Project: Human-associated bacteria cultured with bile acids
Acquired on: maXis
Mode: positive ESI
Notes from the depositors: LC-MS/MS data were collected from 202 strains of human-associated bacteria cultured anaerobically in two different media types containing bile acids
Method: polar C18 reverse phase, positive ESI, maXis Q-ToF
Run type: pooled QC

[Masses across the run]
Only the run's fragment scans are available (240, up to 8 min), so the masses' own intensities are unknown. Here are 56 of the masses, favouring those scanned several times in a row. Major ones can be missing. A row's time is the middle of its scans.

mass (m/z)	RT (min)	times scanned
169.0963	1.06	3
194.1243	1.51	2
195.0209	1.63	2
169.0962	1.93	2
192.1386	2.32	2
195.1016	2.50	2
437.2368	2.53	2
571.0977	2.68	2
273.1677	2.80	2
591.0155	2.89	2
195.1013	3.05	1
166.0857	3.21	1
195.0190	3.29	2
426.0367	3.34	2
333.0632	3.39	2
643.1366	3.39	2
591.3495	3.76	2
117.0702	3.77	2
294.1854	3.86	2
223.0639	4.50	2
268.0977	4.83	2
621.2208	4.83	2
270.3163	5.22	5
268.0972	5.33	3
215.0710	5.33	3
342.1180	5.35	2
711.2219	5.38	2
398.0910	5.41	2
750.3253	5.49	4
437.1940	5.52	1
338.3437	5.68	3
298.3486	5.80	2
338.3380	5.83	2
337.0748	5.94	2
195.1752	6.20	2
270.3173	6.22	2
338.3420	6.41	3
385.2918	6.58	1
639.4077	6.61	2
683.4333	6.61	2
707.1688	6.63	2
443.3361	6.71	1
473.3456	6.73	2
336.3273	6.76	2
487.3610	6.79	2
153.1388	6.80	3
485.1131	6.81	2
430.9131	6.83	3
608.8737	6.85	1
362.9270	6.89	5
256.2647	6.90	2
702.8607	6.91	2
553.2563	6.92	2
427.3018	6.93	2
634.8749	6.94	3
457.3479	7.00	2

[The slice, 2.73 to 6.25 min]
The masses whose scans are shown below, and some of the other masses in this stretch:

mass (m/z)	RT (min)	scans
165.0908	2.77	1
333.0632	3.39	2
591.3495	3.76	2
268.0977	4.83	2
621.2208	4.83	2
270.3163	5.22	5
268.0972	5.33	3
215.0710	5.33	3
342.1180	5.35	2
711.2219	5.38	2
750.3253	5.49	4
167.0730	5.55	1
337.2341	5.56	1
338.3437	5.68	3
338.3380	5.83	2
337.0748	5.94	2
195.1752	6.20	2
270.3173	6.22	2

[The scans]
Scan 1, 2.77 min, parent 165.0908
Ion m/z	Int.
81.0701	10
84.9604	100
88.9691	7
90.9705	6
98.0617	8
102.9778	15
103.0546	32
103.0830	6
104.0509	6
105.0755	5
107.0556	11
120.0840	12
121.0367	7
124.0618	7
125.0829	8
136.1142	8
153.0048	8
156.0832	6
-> Best ion formula, uncertain: C10H13O2+. May be an in-source fragment. Some main peaks are unassigned, so the spectrum may be mixed.

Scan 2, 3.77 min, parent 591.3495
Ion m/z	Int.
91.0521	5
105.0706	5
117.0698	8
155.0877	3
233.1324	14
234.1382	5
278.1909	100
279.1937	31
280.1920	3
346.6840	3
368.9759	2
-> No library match. No formula scored well. By mass alone: 117.0698 C9H9+, 105.0706 C8H9+.

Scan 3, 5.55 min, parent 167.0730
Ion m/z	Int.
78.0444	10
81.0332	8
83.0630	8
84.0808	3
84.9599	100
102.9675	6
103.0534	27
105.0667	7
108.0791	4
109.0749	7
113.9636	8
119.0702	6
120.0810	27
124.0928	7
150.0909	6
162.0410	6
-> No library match. No formula scored well. By mass alone: 119.0702 C5H11O3+.

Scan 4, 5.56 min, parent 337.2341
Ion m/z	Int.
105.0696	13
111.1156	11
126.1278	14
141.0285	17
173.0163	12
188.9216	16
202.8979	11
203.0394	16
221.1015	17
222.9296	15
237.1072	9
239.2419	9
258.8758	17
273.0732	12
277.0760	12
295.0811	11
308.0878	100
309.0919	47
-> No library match. No formula scored well. By mass alone: 126.1278 C8H16N+, 105.0696 C8H9+.

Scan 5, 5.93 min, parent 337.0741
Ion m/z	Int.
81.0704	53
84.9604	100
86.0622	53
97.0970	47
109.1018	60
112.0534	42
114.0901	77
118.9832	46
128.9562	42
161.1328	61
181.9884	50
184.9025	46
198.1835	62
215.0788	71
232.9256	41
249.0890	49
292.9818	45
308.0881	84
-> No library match. No formula scored well. By mass alone: 109.1018 C8H13+, 81.0704 C6H9+.

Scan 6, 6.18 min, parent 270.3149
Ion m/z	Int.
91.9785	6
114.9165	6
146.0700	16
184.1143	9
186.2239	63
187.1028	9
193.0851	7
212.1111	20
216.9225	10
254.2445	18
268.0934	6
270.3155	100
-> Best ion formula, uncertain: C18H40N+. Some main peaks are unassigned, so the spectrum may be mixed.

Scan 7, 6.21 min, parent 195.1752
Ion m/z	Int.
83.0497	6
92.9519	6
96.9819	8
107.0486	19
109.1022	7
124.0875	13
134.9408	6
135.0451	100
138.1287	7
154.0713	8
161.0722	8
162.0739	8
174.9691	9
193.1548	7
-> The ion is C13H23O+. This scan alone may not settle the call. Some main peaks are unassigned, so the spectrum may be mixed.

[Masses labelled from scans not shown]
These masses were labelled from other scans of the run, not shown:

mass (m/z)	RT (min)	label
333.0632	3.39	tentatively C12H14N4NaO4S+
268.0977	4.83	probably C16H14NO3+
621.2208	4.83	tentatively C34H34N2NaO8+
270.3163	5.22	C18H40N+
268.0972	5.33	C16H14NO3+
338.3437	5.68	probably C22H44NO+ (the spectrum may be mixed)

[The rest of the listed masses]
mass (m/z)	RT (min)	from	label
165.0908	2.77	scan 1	tentatively C10H13O2+ (the spectrum may be mixed)
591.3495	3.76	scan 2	unknown
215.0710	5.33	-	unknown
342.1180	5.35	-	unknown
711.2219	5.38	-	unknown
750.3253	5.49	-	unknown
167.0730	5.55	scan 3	unknown
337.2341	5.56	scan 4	unknown
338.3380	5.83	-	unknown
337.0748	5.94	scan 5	unknown
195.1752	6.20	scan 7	probably C13H23O+ (the spectrum may be mixed)
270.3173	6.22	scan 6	tentatively C18H40N+ (the spectrum may be mixed)